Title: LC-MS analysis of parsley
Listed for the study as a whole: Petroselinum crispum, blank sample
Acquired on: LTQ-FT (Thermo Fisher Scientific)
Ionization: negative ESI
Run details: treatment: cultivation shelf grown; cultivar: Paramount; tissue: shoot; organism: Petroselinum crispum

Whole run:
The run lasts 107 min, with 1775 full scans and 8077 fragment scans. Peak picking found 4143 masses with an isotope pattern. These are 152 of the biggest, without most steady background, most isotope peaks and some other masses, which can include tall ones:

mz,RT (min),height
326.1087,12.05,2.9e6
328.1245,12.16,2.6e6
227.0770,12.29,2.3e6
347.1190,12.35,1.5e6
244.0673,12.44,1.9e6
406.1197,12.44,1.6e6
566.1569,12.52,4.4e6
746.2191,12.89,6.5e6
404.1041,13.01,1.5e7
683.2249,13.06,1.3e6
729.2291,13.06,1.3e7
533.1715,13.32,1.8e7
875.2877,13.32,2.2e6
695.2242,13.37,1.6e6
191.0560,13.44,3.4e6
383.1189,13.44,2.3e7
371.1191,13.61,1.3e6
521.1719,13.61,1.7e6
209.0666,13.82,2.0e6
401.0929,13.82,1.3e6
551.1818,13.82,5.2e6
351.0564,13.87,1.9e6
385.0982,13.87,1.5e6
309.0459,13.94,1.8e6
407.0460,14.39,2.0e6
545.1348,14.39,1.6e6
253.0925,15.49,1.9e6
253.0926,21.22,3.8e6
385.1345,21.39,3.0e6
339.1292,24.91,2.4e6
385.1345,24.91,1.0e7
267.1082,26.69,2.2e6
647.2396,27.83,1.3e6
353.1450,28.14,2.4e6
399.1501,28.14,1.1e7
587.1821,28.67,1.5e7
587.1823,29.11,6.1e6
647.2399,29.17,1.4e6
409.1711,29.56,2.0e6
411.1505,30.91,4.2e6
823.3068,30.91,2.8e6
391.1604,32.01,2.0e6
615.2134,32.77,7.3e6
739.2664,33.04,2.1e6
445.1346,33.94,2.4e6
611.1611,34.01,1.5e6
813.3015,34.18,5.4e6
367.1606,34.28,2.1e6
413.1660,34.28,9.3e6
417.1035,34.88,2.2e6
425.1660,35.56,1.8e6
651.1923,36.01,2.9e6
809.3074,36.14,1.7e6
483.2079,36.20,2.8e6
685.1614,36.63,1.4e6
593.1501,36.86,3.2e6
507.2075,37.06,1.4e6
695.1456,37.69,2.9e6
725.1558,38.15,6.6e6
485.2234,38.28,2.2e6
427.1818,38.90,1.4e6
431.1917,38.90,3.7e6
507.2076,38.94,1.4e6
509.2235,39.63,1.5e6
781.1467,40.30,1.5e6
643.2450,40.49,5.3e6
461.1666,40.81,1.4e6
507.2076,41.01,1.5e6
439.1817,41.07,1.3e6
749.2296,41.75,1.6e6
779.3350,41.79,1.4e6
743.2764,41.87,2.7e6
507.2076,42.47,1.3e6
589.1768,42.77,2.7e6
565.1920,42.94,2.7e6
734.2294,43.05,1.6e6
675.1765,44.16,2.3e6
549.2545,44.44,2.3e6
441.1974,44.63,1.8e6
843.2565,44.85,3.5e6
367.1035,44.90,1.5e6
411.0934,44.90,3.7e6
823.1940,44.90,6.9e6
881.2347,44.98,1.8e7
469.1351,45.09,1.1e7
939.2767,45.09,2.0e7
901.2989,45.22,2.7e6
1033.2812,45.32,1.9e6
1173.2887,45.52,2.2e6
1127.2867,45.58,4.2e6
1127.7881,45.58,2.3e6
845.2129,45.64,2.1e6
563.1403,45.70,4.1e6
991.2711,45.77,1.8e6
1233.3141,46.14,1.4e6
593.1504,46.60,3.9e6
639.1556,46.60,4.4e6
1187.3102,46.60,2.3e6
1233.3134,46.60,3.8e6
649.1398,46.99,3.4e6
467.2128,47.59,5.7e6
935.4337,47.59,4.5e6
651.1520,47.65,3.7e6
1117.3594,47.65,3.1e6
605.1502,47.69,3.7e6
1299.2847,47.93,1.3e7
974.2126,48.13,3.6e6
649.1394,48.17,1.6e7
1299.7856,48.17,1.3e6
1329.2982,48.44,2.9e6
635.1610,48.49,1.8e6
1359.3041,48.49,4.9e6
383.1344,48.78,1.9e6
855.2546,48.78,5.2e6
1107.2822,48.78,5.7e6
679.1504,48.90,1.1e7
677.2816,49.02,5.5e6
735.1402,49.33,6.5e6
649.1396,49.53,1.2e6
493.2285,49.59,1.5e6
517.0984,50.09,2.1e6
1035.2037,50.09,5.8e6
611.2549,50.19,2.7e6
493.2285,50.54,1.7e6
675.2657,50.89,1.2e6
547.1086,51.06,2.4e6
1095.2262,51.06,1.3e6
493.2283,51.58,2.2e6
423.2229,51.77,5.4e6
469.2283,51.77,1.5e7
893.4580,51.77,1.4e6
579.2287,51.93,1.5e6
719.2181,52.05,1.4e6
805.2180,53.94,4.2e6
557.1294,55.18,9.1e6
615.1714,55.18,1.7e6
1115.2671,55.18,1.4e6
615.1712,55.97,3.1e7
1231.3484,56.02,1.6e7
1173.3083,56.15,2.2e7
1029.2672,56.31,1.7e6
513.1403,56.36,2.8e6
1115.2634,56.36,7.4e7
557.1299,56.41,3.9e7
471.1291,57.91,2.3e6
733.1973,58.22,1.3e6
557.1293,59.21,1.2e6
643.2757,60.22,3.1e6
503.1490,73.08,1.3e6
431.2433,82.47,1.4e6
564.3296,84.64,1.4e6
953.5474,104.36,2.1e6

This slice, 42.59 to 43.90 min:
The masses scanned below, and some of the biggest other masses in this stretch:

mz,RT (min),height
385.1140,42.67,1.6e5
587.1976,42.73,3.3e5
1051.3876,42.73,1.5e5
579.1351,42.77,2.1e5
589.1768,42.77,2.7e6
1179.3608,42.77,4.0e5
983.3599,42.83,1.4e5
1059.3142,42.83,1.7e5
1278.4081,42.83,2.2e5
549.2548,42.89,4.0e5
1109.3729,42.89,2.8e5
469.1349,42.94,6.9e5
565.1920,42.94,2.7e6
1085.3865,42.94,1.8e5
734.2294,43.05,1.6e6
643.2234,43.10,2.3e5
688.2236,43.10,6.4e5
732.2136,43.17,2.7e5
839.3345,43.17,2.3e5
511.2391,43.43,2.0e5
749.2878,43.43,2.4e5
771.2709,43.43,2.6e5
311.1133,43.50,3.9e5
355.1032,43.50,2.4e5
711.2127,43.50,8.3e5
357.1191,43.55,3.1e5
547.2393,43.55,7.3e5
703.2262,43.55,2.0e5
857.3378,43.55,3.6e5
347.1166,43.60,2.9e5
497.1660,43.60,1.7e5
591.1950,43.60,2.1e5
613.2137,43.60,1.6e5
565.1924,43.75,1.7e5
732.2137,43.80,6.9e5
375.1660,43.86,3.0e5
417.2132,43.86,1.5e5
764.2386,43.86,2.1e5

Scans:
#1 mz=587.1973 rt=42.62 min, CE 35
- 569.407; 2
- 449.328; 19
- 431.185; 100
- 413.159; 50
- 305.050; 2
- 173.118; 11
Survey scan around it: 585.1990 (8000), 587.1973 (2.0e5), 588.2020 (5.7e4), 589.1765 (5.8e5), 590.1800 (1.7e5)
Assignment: Formula candidates: C30H37O8P2- 0.52. The first would be C30H38O8P2 as [M-H]-.

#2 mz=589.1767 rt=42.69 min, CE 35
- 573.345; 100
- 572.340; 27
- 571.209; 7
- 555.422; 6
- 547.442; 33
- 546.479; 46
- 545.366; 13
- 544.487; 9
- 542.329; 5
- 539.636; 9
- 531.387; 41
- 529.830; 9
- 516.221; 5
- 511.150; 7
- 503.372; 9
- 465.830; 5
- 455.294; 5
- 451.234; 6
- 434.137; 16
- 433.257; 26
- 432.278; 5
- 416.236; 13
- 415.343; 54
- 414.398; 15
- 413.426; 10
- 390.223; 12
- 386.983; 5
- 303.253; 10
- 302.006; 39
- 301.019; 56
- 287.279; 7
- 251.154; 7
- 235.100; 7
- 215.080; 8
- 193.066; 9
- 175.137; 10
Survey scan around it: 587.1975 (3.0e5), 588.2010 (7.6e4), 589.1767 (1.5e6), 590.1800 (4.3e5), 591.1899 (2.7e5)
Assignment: Tentative composition C25H33O16-. Much of the strong signal is not assigned to this ion.

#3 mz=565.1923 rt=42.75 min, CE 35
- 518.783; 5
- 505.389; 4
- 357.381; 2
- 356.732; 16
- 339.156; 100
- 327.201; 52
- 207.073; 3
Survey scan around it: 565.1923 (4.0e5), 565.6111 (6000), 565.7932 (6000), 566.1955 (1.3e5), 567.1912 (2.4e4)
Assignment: Composition C27H33O13-; not identified further. This scan alone may not settle the call. Much of the strong signal is not assigned to this ion.

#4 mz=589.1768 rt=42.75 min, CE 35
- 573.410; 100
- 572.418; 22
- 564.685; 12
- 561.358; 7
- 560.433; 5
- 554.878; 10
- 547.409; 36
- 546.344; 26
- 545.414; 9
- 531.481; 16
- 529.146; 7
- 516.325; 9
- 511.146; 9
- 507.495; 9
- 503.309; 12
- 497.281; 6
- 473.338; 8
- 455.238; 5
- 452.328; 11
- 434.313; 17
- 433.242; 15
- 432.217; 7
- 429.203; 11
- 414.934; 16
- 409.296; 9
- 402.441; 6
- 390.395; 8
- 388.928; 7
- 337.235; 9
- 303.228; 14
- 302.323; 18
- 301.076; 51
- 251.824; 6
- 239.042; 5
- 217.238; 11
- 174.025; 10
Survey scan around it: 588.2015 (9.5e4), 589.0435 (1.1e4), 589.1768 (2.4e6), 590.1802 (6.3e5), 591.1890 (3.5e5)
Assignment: Tentative composition C25H33O16-. Much of the strong signal is not assigned to this ion.

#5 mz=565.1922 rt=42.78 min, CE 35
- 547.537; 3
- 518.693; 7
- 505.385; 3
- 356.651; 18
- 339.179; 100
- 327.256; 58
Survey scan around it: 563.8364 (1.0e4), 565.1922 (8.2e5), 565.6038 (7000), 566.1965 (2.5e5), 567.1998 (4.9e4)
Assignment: Composition C27H33O13-; not identified further. This scan alone may not settle the call.

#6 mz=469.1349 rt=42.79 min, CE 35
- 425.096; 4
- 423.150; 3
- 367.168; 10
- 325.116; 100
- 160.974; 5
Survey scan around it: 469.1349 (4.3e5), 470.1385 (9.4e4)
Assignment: Tentative composition C21H25O12-.

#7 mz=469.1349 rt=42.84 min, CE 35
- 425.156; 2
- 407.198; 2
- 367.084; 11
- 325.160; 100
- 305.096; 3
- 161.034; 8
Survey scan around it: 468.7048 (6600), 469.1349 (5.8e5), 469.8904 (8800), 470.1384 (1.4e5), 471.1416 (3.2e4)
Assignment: Tentative composition C21H25O12-. This scan alone may not settle the call. Much of the strong signal is not assigned to this ion.

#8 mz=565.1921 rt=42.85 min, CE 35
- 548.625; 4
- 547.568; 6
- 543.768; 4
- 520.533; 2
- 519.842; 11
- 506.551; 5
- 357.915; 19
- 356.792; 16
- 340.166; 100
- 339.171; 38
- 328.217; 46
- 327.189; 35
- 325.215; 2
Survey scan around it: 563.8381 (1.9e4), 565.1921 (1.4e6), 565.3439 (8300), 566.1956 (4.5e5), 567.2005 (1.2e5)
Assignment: Composition C27H33O13-; not identified further. This scan alone may not settle the call.

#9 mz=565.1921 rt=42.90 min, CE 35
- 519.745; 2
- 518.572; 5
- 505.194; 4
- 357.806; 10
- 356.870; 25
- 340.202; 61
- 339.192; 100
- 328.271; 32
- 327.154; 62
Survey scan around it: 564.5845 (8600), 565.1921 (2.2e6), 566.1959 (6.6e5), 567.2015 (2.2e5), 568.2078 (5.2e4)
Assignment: Composition C27H33O13-; not identified further. This scan alone may not settle the call. Much of the strong signal is not assigned to this ion.

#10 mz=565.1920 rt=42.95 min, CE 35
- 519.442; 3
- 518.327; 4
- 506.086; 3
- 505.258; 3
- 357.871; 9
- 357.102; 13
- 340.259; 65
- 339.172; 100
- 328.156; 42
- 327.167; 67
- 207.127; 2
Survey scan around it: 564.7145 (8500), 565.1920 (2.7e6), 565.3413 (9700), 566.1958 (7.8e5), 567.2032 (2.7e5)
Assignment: Tentative composition C27H33O13-. This scan alone may not settle the call. Much of the strong signal is not assigned to this ion.

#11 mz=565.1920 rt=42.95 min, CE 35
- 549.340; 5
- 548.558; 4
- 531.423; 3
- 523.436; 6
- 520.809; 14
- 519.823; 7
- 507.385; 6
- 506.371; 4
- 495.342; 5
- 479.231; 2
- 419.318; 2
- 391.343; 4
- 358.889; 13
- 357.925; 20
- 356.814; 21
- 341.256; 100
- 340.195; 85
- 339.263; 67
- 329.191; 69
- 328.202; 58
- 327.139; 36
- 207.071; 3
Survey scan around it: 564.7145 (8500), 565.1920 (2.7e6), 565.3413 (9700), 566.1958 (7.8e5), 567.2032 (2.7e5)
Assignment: Tentative composition C27H33O13-. This scan alone may not settle the call. Much of the strong signal is not assigned to this ion.

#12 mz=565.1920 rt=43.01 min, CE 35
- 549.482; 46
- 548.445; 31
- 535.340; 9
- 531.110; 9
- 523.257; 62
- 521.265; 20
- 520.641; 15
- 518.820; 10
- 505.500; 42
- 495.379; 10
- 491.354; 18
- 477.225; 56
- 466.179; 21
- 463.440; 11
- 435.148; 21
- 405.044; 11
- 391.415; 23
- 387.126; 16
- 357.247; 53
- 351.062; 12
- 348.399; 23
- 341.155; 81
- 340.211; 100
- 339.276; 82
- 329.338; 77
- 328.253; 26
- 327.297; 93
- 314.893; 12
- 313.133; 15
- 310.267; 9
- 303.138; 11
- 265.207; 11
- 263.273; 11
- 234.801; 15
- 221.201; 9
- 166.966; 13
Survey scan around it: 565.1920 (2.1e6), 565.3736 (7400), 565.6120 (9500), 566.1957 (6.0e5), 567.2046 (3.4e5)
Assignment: Tentative composition C27H33O13-. This scan alone may not settle the call. Much of the strong signal is not assigned to this ion.

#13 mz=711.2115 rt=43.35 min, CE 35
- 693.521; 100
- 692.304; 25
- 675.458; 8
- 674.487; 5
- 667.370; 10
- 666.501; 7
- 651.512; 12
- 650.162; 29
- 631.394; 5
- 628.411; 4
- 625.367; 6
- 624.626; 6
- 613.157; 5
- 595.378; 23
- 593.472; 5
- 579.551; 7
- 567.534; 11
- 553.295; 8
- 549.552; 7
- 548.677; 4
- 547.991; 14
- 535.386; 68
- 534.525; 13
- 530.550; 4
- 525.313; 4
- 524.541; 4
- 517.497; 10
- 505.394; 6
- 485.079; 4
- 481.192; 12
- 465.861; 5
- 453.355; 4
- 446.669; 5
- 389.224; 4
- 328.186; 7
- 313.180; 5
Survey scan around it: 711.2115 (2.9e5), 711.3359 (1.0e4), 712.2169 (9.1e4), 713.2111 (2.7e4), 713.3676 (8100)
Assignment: Tentative composition C32H39O18-. This scan alone may not settle the call. Much of the strong signal is not assigned to this ion.

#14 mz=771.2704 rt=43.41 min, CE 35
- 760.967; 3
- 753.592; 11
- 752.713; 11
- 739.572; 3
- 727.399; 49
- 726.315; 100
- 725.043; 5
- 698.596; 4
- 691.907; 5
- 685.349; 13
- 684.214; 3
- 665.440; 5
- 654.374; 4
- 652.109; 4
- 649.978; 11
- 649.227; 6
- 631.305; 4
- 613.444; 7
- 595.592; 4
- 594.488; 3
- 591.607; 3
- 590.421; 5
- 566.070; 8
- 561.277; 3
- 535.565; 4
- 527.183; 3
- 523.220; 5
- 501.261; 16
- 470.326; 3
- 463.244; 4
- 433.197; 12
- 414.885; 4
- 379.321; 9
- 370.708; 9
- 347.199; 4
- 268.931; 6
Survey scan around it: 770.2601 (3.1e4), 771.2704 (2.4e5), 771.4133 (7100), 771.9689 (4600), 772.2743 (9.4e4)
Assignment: Tentative composition C35H47O19-. This scan alone may not settle the call. Much of the strong signal is not assigned to this ion.

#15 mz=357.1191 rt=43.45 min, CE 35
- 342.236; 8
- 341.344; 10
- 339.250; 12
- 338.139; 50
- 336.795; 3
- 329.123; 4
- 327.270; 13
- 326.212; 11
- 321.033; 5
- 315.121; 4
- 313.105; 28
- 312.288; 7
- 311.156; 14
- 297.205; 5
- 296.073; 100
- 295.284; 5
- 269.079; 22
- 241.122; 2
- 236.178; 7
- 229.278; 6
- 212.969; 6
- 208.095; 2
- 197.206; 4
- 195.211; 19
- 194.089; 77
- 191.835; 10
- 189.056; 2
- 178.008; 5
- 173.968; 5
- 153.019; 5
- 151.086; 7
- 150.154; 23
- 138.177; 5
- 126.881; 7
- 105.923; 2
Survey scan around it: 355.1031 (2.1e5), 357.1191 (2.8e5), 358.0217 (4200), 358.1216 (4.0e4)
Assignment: Tentative composition C16H21O9-. Much of the strong signal is not assigned to this ion.

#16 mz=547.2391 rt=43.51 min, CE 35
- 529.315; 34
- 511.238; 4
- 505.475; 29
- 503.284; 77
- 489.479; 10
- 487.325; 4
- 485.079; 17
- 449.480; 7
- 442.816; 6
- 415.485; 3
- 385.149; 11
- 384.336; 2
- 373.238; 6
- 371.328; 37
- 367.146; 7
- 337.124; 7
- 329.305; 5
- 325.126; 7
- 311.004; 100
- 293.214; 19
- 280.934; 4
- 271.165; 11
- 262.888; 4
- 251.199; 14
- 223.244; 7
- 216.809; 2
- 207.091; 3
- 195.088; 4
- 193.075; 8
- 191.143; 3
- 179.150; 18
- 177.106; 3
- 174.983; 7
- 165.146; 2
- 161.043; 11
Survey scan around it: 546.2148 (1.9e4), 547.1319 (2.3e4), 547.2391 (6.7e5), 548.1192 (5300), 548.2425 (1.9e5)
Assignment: Tentative composition C25H39O13-. This scan alone may not settle the call. Much of the strong signal is not assigned to this ion.

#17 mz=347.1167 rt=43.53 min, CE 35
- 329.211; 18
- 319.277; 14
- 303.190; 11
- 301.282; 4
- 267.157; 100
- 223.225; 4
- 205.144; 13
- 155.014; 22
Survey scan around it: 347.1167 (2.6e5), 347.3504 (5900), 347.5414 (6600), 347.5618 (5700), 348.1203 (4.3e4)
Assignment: Composition C15H23O7S-; not identified further. This scan alone may not settle the call. Much of the strong signal is not assigned to this ion.

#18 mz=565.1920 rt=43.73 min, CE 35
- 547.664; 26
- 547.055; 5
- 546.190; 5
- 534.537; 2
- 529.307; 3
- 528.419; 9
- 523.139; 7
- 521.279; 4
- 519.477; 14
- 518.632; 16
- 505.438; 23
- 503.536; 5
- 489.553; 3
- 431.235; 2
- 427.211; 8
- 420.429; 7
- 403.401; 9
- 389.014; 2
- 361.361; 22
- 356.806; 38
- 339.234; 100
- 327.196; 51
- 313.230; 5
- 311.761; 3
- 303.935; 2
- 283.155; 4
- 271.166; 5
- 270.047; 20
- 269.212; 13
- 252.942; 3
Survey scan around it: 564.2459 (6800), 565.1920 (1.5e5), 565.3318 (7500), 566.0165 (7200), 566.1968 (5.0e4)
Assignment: Tentative composition C27H33O13-. Estimated probability 0.85.
Peak formulas, by exact mass:
- 327.196 C21H27O3-

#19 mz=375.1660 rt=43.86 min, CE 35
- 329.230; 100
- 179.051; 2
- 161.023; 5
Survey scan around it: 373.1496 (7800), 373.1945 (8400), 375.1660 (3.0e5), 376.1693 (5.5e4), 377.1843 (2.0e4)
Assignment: Composition C17H27O9-; not identified further. This scan alone may not settle the call. Much of the strong signal is not assigned to this ion.

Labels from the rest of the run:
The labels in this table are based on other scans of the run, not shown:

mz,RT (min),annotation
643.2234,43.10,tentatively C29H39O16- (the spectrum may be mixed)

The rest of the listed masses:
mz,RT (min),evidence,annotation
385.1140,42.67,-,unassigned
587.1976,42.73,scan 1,unassigned
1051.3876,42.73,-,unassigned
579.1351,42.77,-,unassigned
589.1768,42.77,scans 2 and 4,tentatively C25H33O16- (the spectrum may be mixed)
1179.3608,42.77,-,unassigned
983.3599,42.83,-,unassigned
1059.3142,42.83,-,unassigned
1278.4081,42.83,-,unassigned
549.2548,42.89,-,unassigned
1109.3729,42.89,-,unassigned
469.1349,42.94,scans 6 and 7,tentatively C21H25O12-
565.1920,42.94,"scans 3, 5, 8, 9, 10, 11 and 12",probably C27H33O13- (the spectrum may be mixed)
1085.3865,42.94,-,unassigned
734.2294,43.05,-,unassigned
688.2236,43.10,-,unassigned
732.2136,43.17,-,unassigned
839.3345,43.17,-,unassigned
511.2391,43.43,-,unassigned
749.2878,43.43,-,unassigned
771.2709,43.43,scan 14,tentatively C35H47O19- (the spectrum may be mixed)
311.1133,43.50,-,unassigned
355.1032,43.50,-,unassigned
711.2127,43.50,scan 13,tentatively C32H39O18- (the spectrum may be mixed)
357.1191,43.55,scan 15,tentatively C16H21O9- (the spectrum may be mixed)
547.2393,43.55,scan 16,tentatively C25H39O13- (the spectrum may be mixed)
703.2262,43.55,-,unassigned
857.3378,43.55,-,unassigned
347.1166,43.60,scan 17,probably C15H23O7S- (the spectrum may be mixed)
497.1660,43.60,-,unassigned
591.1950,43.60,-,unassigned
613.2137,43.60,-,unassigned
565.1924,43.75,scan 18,tentatively C27H33O13-
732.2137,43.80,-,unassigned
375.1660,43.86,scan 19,probably C17H27O9- (the spectrum may be mixed)
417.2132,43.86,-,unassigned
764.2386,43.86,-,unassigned